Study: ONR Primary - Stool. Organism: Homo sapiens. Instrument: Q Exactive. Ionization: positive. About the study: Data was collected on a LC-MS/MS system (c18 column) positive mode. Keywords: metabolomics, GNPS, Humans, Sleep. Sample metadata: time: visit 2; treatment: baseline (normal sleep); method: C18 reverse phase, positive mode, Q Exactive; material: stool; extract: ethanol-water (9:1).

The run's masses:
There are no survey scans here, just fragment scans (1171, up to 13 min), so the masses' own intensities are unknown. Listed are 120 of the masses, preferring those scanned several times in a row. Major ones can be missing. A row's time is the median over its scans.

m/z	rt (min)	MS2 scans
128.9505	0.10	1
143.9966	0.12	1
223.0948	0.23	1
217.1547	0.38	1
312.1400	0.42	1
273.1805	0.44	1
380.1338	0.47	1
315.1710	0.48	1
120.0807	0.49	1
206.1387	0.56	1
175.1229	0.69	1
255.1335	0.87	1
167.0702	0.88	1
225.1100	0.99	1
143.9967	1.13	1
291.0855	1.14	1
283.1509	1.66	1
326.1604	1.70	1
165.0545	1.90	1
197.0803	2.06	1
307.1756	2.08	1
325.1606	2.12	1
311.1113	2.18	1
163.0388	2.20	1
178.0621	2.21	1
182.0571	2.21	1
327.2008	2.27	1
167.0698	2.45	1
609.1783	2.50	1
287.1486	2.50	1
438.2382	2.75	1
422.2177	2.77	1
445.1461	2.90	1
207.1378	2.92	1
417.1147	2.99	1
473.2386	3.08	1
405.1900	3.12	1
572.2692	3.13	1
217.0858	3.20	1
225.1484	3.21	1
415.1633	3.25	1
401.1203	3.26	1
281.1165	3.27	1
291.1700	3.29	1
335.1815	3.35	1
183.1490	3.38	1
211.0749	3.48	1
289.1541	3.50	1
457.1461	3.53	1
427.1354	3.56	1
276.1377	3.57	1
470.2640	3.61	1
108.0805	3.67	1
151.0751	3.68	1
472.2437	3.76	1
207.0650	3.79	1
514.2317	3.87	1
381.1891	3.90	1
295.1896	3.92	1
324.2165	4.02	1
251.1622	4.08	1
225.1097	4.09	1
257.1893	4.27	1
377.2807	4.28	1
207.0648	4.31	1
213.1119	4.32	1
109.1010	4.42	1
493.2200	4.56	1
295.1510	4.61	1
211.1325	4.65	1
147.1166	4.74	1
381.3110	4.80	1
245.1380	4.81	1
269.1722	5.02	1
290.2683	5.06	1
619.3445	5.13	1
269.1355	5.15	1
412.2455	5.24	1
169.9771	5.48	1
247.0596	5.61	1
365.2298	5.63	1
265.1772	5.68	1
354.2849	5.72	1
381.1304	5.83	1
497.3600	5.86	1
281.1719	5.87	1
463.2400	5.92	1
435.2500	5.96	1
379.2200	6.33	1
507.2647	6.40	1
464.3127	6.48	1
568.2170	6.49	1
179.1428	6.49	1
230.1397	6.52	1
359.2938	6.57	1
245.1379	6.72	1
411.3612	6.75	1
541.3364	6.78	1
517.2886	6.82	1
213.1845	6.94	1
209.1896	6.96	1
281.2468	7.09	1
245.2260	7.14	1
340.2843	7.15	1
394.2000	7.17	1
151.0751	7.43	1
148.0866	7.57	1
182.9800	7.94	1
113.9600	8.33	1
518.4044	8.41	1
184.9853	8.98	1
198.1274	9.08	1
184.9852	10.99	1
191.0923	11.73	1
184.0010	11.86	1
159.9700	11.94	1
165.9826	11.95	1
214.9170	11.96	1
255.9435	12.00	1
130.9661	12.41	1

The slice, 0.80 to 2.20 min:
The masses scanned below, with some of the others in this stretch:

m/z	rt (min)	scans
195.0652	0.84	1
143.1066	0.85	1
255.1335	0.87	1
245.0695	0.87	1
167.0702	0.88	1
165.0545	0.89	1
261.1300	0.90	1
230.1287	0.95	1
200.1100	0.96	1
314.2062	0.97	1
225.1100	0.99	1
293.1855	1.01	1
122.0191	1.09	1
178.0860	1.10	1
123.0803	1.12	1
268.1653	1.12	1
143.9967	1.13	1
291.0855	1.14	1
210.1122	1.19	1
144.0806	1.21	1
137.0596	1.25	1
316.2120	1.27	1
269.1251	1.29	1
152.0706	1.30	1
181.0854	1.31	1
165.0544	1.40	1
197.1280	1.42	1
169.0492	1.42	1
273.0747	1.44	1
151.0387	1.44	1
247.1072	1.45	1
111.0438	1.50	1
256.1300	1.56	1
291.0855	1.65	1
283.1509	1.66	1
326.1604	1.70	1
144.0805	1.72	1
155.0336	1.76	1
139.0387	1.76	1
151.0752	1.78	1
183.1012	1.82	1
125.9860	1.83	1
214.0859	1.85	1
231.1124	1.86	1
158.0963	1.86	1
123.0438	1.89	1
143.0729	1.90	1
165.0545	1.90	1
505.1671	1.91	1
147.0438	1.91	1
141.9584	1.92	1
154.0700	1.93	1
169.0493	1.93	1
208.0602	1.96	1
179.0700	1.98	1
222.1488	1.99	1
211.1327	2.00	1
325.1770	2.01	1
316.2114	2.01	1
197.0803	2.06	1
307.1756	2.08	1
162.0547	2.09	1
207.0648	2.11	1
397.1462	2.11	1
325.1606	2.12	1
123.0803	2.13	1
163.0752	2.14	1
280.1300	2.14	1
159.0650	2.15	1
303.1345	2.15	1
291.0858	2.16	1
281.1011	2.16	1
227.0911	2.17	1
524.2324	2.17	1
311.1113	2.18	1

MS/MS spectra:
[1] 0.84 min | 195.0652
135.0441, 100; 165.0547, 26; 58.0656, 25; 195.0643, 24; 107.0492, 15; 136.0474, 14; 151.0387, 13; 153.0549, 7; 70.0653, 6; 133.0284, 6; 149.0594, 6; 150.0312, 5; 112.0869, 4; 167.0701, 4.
Composition C10H11O4+; not identified further.
Fragment ions:
m/z 195.0643 C10H11O4+ precursor
m/z 165.0547 C9H9O3+ loss of CH2O
m/z 153.0549 C8H9O3+ loss of C2H2O
m/z 151.0387 C8H7O3+ loss of C2H4O
m/z 149.0594 C9H9O2+ loss of CH2O2
m/z 135.0441 C8H7O2+ loss of C2H4O2
m/z 133.0284 C8H5O2+ loss of C2H6O2
m/z 107.0492 C7H7O+ loss of C3H4O3

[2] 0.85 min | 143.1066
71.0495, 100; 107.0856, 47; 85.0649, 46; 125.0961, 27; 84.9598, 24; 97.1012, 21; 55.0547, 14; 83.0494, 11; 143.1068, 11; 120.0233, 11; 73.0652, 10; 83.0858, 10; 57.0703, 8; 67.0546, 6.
Ion C8H15O2+, likely [M+H]+ of C8H14O2; structure open.
Fragment ions:
m/z 143.1068 C8H15O2+ precursor
m/z 125.0961 C8H13O+ loss of H2O
m/z 107.0856 C8H11+ loss of 2 H2O
m/z 97.1012 C7H13+ loss of CH2O2
m/z 85.0649 C5H9O+ loss of C3H6O
m/z 83.0858 C6H11+ loss of C2H4O2
m/z 83.0494 C5H7O+ loss of C3H8O
m/z 73.0652 C4H9O+ loss of C4H6O
m/z 71.0495 C4H7O+ loss of C4H8O
m/z 67.0546 C5H7+ loss of C3H8O2
m/z 57.0703 C4H9+ loss of C4H6O2
m/z 55.0547 C4H7+ loss of C4H8O2

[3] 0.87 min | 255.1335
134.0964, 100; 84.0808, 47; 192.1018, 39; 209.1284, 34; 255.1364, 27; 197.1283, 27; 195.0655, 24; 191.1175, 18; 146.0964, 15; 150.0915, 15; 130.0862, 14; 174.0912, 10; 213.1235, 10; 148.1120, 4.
Ion C12H19N2O4+, likely [M+H]+ of C12H18N2O4; structure open.
Fragment ions:
m/z 255.1364 C12H19N2O4+ precursor
m/z 213.1235 C10H17N2O3+ loss of C2H2O
m/z 209.1284 C11H17N2O2+ loss of CH2O2
m/z 197.1283 C10H17N2O2+ loss of C2H2O2
m/z 195.0655 C10H11O4+ loss of C2H8N2
m/z 192.1018 C11H14NO2+ loss of CH5NO2
m/z 191.1175 C11H15N2O+ loss of CH2O2 + H2O
m/z 174.0912 C11H12NO+
m/z 150.0915 C9H12NO+
m/z 148.1120 C10H14N+
m/z 146.0964 C10H12N+
m/z 134.0964 C9H12N+
m/z 130.0862 C6H12NO2+
m/z 84.0808 C5H10N+
Possible structures for C12H18N2O4 [M+H]+ (probability):
pyrraline, NC(CCCCn1c(C=O)ccc1CO)C(=O)O: 0.09
NC(CCCCn1cccc1C(=O)CO)C(=O)O (in silico): 0.05
something else: 0.86

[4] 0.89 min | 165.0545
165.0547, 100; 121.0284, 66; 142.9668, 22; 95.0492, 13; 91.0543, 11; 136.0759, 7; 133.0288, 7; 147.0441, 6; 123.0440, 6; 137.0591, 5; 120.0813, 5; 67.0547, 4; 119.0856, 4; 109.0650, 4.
Composition C9H9O3+; not identified further.
Fragment ions:
m/z 147.0441 C9H7O2+ loss of H2O
m/z 137.0591 C8H9O2+ loss of CO
m/z 133.0288 C8H5O2+ loss of CH4O
m/z 123.0440 C7H7O2+ loss of C2H2O
m/z 121.0284 C7H5O2+ loss of C2H4O
m/z 109.0650 C7H9O+ loss of C2O2
m/z 95.0492 C6H7O+ loss of C3H2O2
m/z 91.0543 C7H7+ loss of C2H2O3
m/z 67.0547 C5H7+ loss of C4H2O3

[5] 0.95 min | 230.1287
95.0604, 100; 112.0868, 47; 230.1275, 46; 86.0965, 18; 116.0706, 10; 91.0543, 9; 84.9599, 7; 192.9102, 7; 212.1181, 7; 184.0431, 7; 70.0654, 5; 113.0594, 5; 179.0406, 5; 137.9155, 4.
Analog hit: FA 9:4 amide of histamine | [M+H]+ | delta -14.0157 | -CH2. Formula C13H15N3O, [M+H]+. Most simply one CH2 fewer (demethylated form or lower homolog), position undetermined. The formula is firmer than the structure.
Fragment ions:
m/z 230.1275 C13H16N3O+ precursor
m/z 212.1181 C13H14N3+ loss of H2O
m/z 112.0868 C5H10N3+
m/z 95.0604 C5H7N2+
m/z 91.0543 C7H7+
m/z 86.0965 C5H12N+
m/z 70.0654 C4H8N+

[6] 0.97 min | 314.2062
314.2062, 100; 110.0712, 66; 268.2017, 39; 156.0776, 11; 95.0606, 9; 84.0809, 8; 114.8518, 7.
Composition C15H28N3O4+; not identified further.
Fragment ions:
m/z 314.2062 C15H28N3O4+ precursor
m/z 268.2017 C14H26N3O2+ loss of CH2O2
m/z 110.0712 C5H8N3+
m/z 95.0606 C5H7N2+
m/z 84.0809 C5H10N+

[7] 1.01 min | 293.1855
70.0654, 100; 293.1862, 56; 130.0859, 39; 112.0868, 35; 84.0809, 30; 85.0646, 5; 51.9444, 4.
Tentative composition C16H25N2O3+.
Fragment ions:
m/z 293.1862 C16H25N2O3+ precursor
m/z 130.0859 C6H12NO2+
m/z 85.0646 C5H9O+
m/z 84.0809 C5H10N+
m/z 70.0654 C4H8N+

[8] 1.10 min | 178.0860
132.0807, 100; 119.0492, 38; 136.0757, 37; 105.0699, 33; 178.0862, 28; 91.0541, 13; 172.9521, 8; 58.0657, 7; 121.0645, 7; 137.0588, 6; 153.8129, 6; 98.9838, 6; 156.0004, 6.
Ion C10H12NO2+, likely [M+H]+ of C10H11NO2; structure open.
Fragment ions:
m/z 178.0862 C10H12NO2+ precursor
m/z 137.0588 C8H9O2+ loss of C2H3N
m/z 136.0757 C8H10NO+ loss of C2H2O
m/z 132.0807 C9H10N+ loss of CH2O2
m/z 121.0645 C8H9O+ loss of C2H3NO
m/z 119.0492 C8H7O+ loss of C2H5NO
m/z 105.0699 C8H9+ loss of C2H3NO2
m/z 91.0541 C7H7+ loss of C3H5NO2
m/z 58.0657 C3H8N+
Possible structures for C10H11NO2 [M+H]+ (probability):
1,2,3,4-Tetrahydroisoquinoline-3-carboxylic acid, O=C(O)C1Cc2ccccc2CN1: 0.34
[(3S)-1,2,3,4-tetrahydroisoquinolin-3-yl] formate, O=COC1Cc2ccccc2CN1: 0.03
something else: 0.63

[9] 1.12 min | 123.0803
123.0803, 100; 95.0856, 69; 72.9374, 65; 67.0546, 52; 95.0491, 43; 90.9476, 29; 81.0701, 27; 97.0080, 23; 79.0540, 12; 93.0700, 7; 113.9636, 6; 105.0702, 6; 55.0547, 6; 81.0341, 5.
Composition C8H11O+; not identified further.
Fragment ions:
m/z 123.0803 C8H11O+ precursor
m/z 105.0702 C8H9+ loss of H2O
m/z 95.0856 C7H11+ loss of CO
m/z 95.0491 C6H7O+ loss of C2H4
m/z 93.0700 C7H9+ loss of CH2O
m/z 81.0701 C6H9+ loss of C2H2O
m/z 81.0341 C5H5O+ loss of C3H6
m/z 79.0540 C6H7+ loss of C2H4O
m/z 67.0546 C5H7+ loss of C3H4O
m/z 55.0547 C4H7+ loss of C4H4O

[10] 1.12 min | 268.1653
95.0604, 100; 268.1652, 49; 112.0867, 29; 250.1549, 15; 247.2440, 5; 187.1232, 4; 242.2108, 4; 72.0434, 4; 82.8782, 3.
Ion C13H22N3O3+, likely [M+H]+ of C13H21N3O3; structure open.
Fragment ions:
m/z 268.1652 C13H22N3O3+ precursor
m/z 250.1549 C13H20N3O2+ loss of H2O
m/z 112.0867 C5H10N3+
m/z 95.0604 C5H7N2+
Possible structures for C13H21N3O3 [M+H]+ (probability):
O=C(O)CCCCCCC(=O)NCCc1cnc[nH]1 (in silico): 0.18
something else: 0.82

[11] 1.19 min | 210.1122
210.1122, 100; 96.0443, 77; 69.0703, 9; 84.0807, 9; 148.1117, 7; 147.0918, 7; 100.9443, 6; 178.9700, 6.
Ion C11H16NO3+, likely [M+H]+ of C11H15NO3; structure open.
Fragment ions:
m/z 210.1122 C11H16NO3+ precursor
m/z 148.1117 C10H14N+ loss of CH2O3
m/z 96.0443 C5H6NO+
m/z 84.0807 C5H10N+
m/z 69.0703 C5H9+

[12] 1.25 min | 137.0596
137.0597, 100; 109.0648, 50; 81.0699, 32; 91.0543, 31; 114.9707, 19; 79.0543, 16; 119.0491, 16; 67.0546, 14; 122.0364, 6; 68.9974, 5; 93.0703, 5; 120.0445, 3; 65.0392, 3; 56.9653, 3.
Composition C8H9O2+; not identified further.
Fragment ions:
m/z 137.0597 C8H9O2+ precursor
m/z 122.0364 C7H6O2+•
m/z 119.0491 C8H7O+ loss of H2O
m/z 109.0648 C7H9O+ loss of CO
m/z 93.0703 C7H9+ loss of CO2
m/z 91.0543 C7H7+ loss of CH2O2
m/z 81.0699 C6H9+ loss of C2O2
m/z 79.0543 C6H7+ loss of C2H2O2
m/z 68.9974 C3HO2+ loss of C5H8
m/z 67.0546 C5H7+ loss of C3H2O2
m/z 65.0392 C5H5+ loss of C3H4O2
Possible structures for C8H8O2 [M+H]+ (probability):
Phenylacetic acid, O=C(O)Cc1ccccc1: 0.13
5-[(E)-but-2-enylidene]furan-2-one, CC=CC=C1C=CC(=O)O1: 0.03
something else: 0.84

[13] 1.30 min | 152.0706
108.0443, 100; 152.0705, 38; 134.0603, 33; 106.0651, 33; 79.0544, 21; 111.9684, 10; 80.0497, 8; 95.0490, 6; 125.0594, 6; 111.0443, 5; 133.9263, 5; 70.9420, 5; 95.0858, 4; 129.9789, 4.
Composition C8H10NO2+; not identified further.
Fragment ions:
m/z 152.0705 C8H10NO2+ precursor
m/z 134.0603 C8H8NO+ loss of H2O
m/z 125.0594 C7H9O2+ loss of HCN
m/z 111.0443 C6H7O2+ loss of C2H3N
m/z 108.0443 C6H6NO+ loss of C2H4O
m/z 106.0651 C7H8N+ loss of CH2O2
m/z 95.0490 C6H7O+ loss of C2H3NO
m/z 80.0497 C5H6N+ loss of C3H4O2
m/z 79.0544 C6H7+ loss of C2H3NO2

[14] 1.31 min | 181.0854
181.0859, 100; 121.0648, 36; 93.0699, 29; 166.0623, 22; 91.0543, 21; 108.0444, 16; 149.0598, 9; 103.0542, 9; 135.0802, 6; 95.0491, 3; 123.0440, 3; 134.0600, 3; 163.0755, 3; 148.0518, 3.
Composition C10H13O3+; not identified further.
Fragment ions:
m/z 181.0859 C10H13O3+ precursor
m/z 166.0623 C9H10O3+•
m/z 163.0755 C10H11O2+ loss of H2O
m/z 149.0598 C9H9O2+ loss of CH4O
m/z 135.0802 C9H11O+ loss of CH2O2
m/z 123.0440 C7H7O2+ loss of C3H6O
m/z 121.0648 C8H9O+ loss of C2H4O2
m/z 103.0542 C8H7+ loss of C2H6O3
m/z 95.0491 C6H7O+ loss of C4H6O2
m/z 93.0699 C7H9+ loss of C3H4O3
m/z 91.0543 C7H7+ loss of C3H6O3
Possible structures for C10H14O4 [M+H-H2O]+ (probability):
1-(4-hydroxy-3,5-dimethoxyphenyl)ethanol, COc1cc(C(C)O)cc(OC)c1O: 0.18
4-(2-hydroxyethyl)-2,6-dimethoxyphenol, COc1cc(CCO)cc(OC)c1O: 0.04
something else: 0.78

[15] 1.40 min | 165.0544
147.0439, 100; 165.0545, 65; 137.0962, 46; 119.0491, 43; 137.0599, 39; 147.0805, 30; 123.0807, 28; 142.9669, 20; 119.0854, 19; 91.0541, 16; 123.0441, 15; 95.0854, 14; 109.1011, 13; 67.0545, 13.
Composition C9H9O3+; not identified further.
Fragment ions:
m/z 165.0545 C9H9O3+ precursor
m/z 147.0439 C9H7O2+ loss of H2O
m/z 137.0599 C8H9O2+ loss of CO
m/z 123.0441 C7H7O2+ loss of C2H2O
m/z 119.0491 C8H7O+ loss of CH2O2
m/z 91.0541 C7H7+ loss of C2H2O3
m/z 67.0545 C5H7+ loss of C4H2O3

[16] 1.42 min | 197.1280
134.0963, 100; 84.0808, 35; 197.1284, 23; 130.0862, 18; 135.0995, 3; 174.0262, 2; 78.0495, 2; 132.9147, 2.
[M+H]+ of C10H16N2O2, probably alpha-Amino-1H-pyrrole-1-hexanoic acid, NC(CCCCn1cccc1)C(=O)O.
Fragment ions:
m/z 197.1284 C10H17N2O2+ precursor
m/z 134.0963 C9H12N+ loss of CH5NO2
m/z 130.0862 C6H12NO2+ from *CCCCC(N)C(=O)O
m/z 84.0808 C5H10N+
Possible structures for C10H16N2O2 [M+H]+ (probability):
alpha-Amino-1H-pyrrole-1-hexanoic acid, NC(CCCCn1cccc1)C(=O)O: 0.72
something else: 0.28

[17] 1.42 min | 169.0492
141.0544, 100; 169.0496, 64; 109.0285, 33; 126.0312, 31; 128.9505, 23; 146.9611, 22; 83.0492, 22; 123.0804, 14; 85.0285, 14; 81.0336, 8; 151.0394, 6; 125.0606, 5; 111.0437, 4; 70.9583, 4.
Composition C8H9O4+; not identified further.
Fragment ions:
m/z 169.0496 C8H9O4+ precursor
m/z 151.0394 C8H7O3+ loss of H2O
m/z 141.0544 C7H9O3+ loss of CO
m/z 126.0312 C6H6O3+•
m/z 125.0606 C7H9O2+ loss of CO2
m/z 111.0437 C6H7O2+ loss of C2H2O2
m/z 109.0285 C6H5O2+ loss of C2H4O2
m/z 85.0285 C4H5O2+ loss of C4H4O2
m/z 83.0492 C5H7O+ loss of C3H2O3
m/z 81.0336 C5H5O+ loss of C3H4O3

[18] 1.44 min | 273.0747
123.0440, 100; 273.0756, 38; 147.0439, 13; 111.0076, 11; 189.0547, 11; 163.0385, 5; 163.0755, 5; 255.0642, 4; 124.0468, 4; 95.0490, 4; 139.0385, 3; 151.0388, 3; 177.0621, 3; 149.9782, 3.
Composition C15H13O5+; not identified further.
Fragment ions:
m/z 273.0756 C15H13O5+ precursor
m/z 255.0642 C15H11O4+ loss of H2O
m/z 189.0547 C11H9O3+ loss of C4H4O2
m/z 163.0385 C9H7O3+
m/z 147.0439 C9H7O2+
m/z 123.0440 C7H7O2+
m/z 111.0076 C5H3O3+

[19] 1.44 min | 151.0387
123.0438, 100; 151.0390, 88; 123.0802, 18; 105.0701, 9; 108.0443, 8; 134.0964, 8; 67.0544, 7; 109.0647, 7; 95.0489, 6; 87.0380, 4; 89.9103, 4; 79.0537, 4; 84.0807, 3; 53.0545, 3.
Composition C8H7O3+; not identified further.
Fragment ions:
m/z 151.0390 C8H7O3+ precursor
m/z 123.0438 C7H7O2+ loss of CO
m/z 95.0489 C6H7O+ loss of C2O2
m/z 67.0544 C5H7+ loss of C3O3
Possible structures (probability):
2,6-bis(hydroxymethyl)cyclohexa-2,5-diene-1,4-dione, O=C1C=C(CO)C(=O)C(CO)=C1 as [M+H-H2O]+: 0.07
4-methyl-3,6-dioxocyclohexa-1,4-diene-1-carbaldehyde, CC1=CC(=O)C(C=O)=CC1=O as [M+H]+: 0.04
3,5-dihydroxy-4,6-dimethylcyclohexa-3,5-diene-1,2-dione, CC1=C(O)C(=O)C(=O)C(C)=C1O as [M+H-H2O]+: 0.03
something else: 0.86

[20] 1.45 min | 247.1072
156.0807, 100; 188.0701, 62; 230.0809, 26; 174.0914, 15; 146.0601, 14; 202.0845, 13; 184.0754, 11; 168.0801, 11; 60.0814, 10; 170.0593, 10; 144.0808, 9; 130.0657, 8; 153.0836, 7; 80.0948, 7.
Ion C13H15N2O3+, likely [M+H]+ of C13H14N2O3; structure open.
Fragment ions:
m/z 230.0809 C13H12NO3+ loss of NH3
m/z 188.0701 C11H10NO2+ loss of C2H5NO
m/z 184.0754 C12H10NO+ loss of CH5NO2
m/z 174.0914 C11H12NO+ loss of C2H3NO2
m/z 170.0593 C11H8NO+ loss of C2H7NO2
m/z 168.0801 C12H10N+ loss of CH5NO3
m/z 156.0807 C11H10N+ loss of C2H5NO3
m/z 146.0601 C9H8NO+
m/z 144.0808 C10H10N+
m/z 130.0657 C9H8N+
m/z 60.0814 C3H10N+

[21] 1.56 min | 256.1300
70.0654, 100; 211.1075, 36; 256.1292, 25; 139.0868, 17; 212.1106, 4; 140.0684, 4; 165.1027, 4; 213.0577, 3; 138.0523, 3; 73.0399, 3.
Composition C11H18N3O4+; not identified further.
Fragment ions:
m/z 256.1292 C11H18N3O4+ precursor
m/z 211.1075 C10H15N2O3+ loss of CH3NO
m/z 139.0868 C7H11N2O+
m/z 70.0654 C4H8N+

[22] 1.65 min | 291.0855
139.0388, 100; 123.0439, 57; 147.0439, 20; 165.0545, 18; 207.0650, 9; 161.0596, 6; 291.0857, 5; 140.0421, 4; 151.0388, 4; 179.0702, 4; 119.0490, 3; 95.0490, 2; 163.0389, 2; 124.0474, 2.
[M+H]+, C15H14O6, Oc1cc(O)c2c(c1)OC(c1ccc(O)c(O)c1)C(O)C2, epicatechin [level 2] Ambiguous: 3`,4,4`,5,7-Pentahydroxyflavan (Oc1cc(O)c2c(c1)OC(c1ccc(O)c(O)c1)CC2O) fits too.
Fragment ions:
m/z 291.0857 C15H15O6+ precursor
m/z 207.0650 C11H11O4+ loss of C4H4O2
m/z 179.0702 C10H11O3+
m/z 165.0545 C9H9O3+
m/z 163.0389 C9H7O3+
m/z 161.0596 C10H9O2+
m/z 151.0388 C8H7O3+
m/z 147.0439 C9H7O2+
m/z 139.0388 C7H7O3+
m/z 123.0439 C7H7O2+
m/z 119.0490 C8H7O+
m/z 95.0490 C6H7O+

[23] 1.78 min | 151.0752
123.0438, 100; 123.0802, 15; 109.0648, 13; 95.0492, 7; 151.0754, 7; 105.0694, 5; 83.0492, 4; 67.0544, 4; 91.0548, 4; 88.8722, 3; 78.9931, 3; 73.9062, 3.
Composition C9H11O2+; not identified further.
Fragment ions:
m/z 151.0754 C9H11O2+ precursor
m/z 123.0802 C8H11O+ loss of CO
m/z 123.0438 C7H7O2+ loss of C2H4
m/z 109.0648 C7H9O+ loss of C2H2O
m/z 105.0694 C8H9+ loss of CH2O2
m/z 95.0492 C6H7O+ loss of C3H4O
m/z 83.0492 C5H7O+ loss of C4H4O
m/z 67.0544 C5H7+ loss of C4H4O2

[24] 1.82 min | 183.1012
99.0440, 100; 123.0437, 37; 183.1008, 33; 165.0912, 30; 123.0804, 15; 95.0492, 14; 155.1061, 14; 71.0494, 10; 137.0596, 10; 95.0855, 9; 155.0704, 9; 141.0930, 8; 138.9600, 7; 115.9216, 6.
Ion C10H15O3+, likely [M+H]+ of C10H14O3; structure open. A better scan would help confirm this.
Fragment ions:
m/z 183.1008 C10H15O3+ precursor
m/z 165.0912 C10H13O2+ loss of H2O
m/z 155.1061 C9H15O2+ loss of CO
m/z 155.0704 C8H11O3+ loss of C2H4
m/z 137.0596 C8H9O2+ loss of C2H6O
m/z 123.0804 C8H11O+ loss of C2H4O2
m/z 123.0437 C7H7O2+ loss of C3H8O
m/z 99.0440 C5H7O2+ loss of C5H8O
m/z 95.0855 C7H11+ loss of C3H4O3
m/z 95.0492 C6H7O+ loss of C4H8O2
m/z 71.0494 C4H7O+

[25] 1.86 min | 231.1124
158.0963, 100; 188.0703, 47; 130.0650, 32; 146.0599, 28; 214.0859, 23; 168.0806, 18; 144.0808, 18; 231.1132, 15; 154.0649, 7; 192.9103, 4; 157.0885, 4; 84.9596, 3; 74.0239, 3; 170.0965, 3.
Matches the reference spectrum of Tetrahydroharman-3-carboxylic acid. Formula C13H14N2O2, ion [M+H]+, structure N1C(C(=O)O)Cc2c([nH]c3ccccc23)C1C. A positional isomer or stereoisomer could give the same spectrum.
Fragment ions:
m/z 231.1132 C13H15N2O2+ precursor
m/z 214.0859 C13H12NO2+ loss of NH3
m/z 188.0703 C11H10NO2+ loss of C2H5N
m/z 170.0965 C12H12N+ loss of CH3NO2
m/z 168.0806 C12H10N+ loss of CH5NO2
m/z 158.0963 C11H12N+ loss of C2H3NO2
m/z 154.0649 C11H8N+ loss of C2H7NO2
m/z 146.0599 C9H8NO+ loss of C4H7NO
m/z 144.0808 C10H10N+ loss of C3H5NO2
m/z 130.0650 C9H8N+ indolylmethyl (quinolinium)
m/z 74.0239 C2H4NO2+

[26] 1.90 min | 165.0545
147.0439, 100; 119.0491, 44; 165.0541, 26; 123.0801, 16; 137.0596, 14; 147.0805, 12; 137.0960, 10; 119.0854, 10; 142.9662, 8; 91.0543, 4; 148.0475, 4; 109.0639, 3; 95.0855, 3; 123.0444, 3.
Composition C9H9O3+; not identified further. A better scan would help confirm this.
Fragment ions:
m/z 165.0541 C9H9O3+ precursor
m/z 147.0439 C9H7O2+ loss of H2O
m/z 137.0596 C8H9O2+ loss of CO
m/z 119.0491 C8H7O+ loss of CH2O2
m/z 91.0543 C7H7+ loss of C2H2O3

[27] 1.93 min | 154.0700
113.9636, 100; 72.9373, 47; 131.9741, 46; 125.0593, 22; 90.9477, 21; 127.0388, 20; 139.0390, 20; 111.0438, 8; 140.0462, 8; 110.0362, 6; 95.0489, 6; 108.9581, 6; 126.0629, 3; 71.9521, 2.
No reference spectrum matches. No confident formula.

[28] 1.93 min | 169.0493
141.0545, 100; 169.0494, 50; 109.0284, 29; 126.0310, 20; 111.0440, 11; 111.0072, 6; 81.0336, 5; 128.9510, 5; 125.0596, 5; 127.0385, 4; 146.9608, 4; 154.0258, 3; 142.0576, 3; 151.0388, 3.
Composition C8H9O4+; not identified further.
Fragment ions:
m/z 169.0494 C8H9O4+ precursor
m/z 141.0545 C7H9O3+ loss of CO
m/z 127.0385 C6H7O3+ loss of C2H2O
m/z 126.0310 C6H6O3+•
m/z 125.0596 C7H9O2+ loss of CO2
m/z 111.0440 C6H7O2+ loss of C2H2O2
m/z 111.0072 C5H3O3+ loss of C3H6O
m/z 109.0284 C6H5O2+ loss of C2H4O2
m/z 81.0336 C5H5O+ loss of C3H4O3

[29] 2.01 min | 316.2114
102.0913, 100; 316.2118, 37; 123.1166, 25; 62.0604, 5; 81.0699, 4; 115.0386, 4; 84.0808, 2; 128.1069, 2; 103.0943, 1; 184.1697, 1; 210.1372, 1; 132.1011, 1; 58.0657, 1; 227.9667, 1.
Ion C16H30NO5+, likely [M+H]+ of C16H29NO5; structure open. Class: Fatty Acyls.
Fragment ions:
m/z 316.2118 C16H30NO5+ precursor
m/z 123.1166 C9H15+
m/z 102.0913 C5H12NO+
m/z 81.0699 C6H9+
m/z 62.0604 C2H8NO+
Possible structures for C16H29NO5 [M+H]+ (probability):
COC(=O)CCC(=O)OCCN1C(C)(C)CC(O)CC1(C)C: 0.11
CC1(C)CC(OC(=O)CCCC(=O)O)CC(C)(C)N1CCO (in silico): 0.03
COC(=O)CCC(=O)OC1CC(C)(C)N(CCO)C(C)(C)C1 (in silico): 0.03
something else: 0.83

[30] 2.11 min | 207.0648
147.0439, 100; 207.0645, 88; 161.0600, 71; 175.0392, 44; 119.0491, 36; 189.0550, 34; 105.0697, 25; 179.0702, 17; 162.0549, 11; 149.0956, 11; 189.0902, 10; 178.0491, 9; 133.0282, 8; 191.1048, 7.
Composition C11H11O4+; not identified further.
Fragment ions:
m/z 207.0645 C11H11O4+ precursor
m/z 189.0550 C11H9O3+ loss of H2O
m/z 179.0702 C10H11O3+ loss of CO
m/z 175.0392 C10H7O3+ loss of CH4O
m/z 161.0600 C10H9O2+ loss of CH2O2
m/z 147.0439 C9H7O2+ loss of C2H4O2
m/z 133.0282 C8H5O2+ loss of C3H6O2
m/z 119.0491 C8H7O+ loss of C3H4O3
m/z 105.0697 C8H9+

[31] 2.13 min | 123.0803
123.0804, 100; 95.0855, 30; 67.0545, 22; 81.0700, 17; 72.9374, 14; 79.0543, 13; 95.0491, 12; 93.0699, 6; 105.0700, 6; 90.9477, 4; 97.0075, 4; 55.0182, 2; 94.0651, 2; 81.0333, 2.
Composition C8H11O+; not identified further. Possibly formed in the source.
Fragment ions:
m/z 123.0804 C8H11O+ precursor
m/z 105.0700 C8H9+ loss of H2O
m/z 95.0855 C7H11+ loss of CO
m/z 95.0491 C6H7O+ loss of C2H4
m/z 93.0699 C7H9+ loss of CH2O
m/z 81.0700 C6H9+ loss of C2H2O
m/z 81.0333 C5H5O+ loss of C3H6
m/z 79.0543 C6H7+ loss of C2H4O
m/z 67.0545 C5H7+ loss of C3H4O
m/z 55.0182 C3H3O+ loss of C5H8

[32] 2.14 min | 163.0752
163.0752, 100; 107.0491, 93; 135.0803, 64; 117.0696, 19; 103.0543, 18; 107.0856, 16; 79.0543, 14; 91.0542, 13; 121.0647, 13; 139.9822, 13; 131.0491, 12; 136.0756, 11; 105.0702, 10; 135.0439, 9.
Composition C10H11O2+; not identified further.
Fragment ions:
m/z 163.0752 C10H11O2+ precursor
m/z 135.0803 C9H11O+ loss of CO
m/z 135.0439 C8H7O2+ loss of C2H4
m/z 131.0491 C9H7O+ loss of CH4O
m/z 121.0647 C8H9O+ loss of C2H2O
m/z 117.0696 C9H9+ loss of CH2O2
m/z 107.0856 C8H11+ loss of C2O2
m/z 107.0491 C7H7O+ loss of C3H4O
m/z 105.0702 C8H9+ loss of C2H2O2
m/z 103.0543 C8H7+ loss of C2H4O2
m/z 91.0542 C7H7+ loss of C3H4O2
m/z 79.0543 C6H7+ loss of C4H4O2

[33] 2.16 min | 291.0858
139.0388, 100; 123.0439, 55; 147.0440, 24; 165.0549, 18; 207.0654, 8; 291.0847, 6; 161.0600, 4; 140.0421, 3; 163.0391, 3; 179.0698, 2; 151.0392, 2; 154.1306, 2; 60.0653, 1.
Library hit: epicatechin; C15H14O6; [M+H]+; Oc1cc(O)c2c(c1)OC(c1ccc(O)c(O)c1)C(O)C2. The spectrum does not separate it from 3`,4,4`,5,7-Pentahydroxyflavan (Oc1cc(O)c2c(c1)OC(c1ccc(O)c(O)c1)CC2O).
Fragment ions:
m/z 291.0847 C15H15O6+ precursor
m/z 207.0654 C11H11O4+ loss of C4H4O2
m/z 179.0698 C10H11O3+
m/z 165.0549 C9H9O3+
m/z 163.0391 C9H7O3+
m/z 161.0600 C10H9O2+
m/z 151.0392 C8H7O3+
m/z 147.0440 C9H7O2+
m/z 139.0388 C7H7O3+
m/z 123.0439 C7H7O2+

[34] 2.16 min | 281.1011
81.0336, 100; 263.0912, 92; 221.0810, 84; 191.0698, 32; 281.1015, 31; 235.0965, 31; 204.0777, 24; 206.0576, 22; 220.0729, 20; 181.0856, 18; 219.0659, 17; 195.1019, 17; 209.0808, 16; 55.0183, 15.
Composition C14H17O6+; not identified further.
Fragment ions:
m/z 281.1015 C14H17O6+ precursor
m/z 263.0912 C14H15O5+ loss of H2O
m/z 235.0965 C13H15O4+ loss of CH2O2
m/z 221.0810 C12H13O4+ loss of C2H4O2
m/z 220.0729 C12H12O4+•
m/z 219.0659 C12H11O4+ loss of C2H6O2
m/z 209.0808 C11H13O4+ loss of C3H4O2
m/z 206.0576 C11H10O4+•
m/z 204.0777 C12H12O3+•
m/z 195.1019 C11H15O3+ loss of C3H2O3
m/z 191.0698 C11H11O3+ loss of C3H6O3
m/z 181.0856 C10H13O3+
m/z 81.0336 C5H5O+
m/z 55.0183 C3H3O+

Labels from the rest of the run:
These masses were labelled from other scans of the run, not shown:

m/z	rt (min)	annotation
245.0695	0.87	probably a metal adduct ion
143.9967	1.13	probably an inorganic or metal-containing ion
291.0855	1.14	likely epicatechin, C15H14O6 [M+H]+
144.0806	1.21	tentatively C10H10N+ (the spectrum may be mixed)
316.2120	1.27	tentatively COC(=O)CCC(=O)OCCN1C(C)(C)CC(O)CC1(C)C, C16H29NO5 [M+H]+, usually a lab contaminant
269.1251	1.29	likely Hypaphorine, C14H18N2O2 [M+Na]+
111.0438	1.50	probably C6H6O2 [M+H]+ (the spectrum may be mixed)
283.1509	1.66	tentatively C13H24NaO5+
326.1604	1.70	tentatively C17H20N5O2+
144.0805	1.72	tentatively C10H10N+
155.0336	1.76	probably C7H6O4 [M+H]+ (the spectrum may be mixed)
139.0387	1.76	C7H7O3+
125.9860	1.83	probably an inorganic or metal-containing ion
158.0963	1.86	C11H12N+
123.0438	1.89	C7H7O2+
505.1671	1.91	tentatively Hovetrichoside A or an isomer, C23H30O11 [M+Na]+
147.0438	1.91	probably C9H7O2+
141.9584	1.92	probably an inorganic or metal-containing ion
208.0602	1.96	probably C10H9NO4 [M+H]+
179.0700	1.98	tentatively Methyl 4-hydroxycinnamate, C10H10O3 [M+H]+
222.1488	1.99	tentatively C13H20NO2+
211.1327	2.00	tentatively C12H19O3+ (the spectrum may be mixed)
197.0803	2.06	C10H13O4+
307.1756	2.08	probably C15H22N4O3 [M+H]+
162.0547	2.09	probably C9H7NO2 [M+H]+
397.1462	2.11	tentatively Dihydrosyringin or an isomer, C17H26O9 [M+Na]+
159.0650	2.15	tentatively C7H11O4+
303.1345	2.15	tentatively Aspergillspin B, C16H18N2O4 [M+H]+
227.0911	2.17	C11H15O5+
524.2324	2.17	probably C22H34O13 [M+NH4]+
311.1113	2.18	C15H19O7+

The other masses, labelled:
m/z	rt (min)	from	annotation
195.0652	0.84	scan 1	C10H11O4+
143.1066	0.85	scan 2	probably C8H14O2 [M+H]+
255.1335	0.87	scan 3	probably C12H18N2O4 [M+H]+
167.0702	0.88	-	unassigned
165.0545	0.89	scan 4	C9H9O3+
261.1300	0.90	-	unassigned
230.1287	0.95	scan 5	probably C13H15N3O [M+H]+
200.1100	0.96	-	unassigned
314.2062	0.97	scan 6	C15H28N3O4+
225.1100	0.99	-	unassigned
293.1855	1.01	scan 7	tentatively C16H25N2O3+
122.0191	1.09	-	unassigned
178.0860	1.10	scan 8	probably C10H11NO2 [M+H]+
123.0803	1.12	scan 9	C8H11O+
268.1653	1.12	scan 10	probably C13H21N3O3 [M+H]+
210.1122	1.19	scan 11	probably C11H15NO3 [M+H]+
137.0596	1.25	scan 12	C8H9O2+
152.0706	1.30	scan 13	C8H10NO2+
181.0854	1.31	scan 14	C10H13O3+
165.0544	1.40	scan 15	C9H9O3+
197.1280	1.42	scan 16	likely alpha-Amino-1H-pyrrole-1-hexanoic acid, C10H16N2O2 [M+H]+
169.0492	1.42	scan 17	C8H9O4+
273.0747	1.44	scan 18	C15H13O5+
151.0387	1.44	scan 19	C8H7O3+
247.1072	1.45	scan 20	probably C13H14N2O3 [M+H]+
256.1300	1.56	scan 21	C11H18N3O4+
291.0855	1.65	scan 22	putatively epicatechin or an isomer, C15H14O6 [M+H]+
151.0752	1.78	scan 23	C9H11O2+
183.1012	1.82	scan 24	probably C10H14O3 [M+H]+
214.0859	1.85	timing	probably [M+H-NH3]+ of the molecule that gives 231.1124 (putatively Tetrahydroharman-3-carboxylic acid)
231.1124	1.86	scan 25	putatively Tetrahydroharman-3-carboxylic acid, C13H14N2O2 [M+H]+
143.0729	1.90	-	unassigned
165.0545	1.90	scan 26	probably C9H9O3+
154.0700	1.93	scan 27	unassigned
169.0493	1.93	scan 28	C8H9O4+
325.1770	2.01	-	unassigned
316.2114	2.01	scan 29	probably C16H29NO5 [M+H]+
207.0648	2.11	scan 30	C11H11O4+
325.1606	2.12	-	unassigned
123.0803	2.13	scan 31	C8H11O+
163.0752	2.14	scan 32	C10H11O2+
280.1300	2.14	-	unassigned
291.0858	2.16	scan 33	putatively epicatechin or an isomer, C15H14O6 [M+H]+
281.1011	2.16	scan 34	C14H17O6+

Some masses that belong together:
- At 1.86 min, 2 masses probably come from one molecule, putatively Tetrahydroharman-3-carboxylic acid (C13H14N2O2): 231.1124 [M+H]+ and 214.0859 [M+H-NH3]+.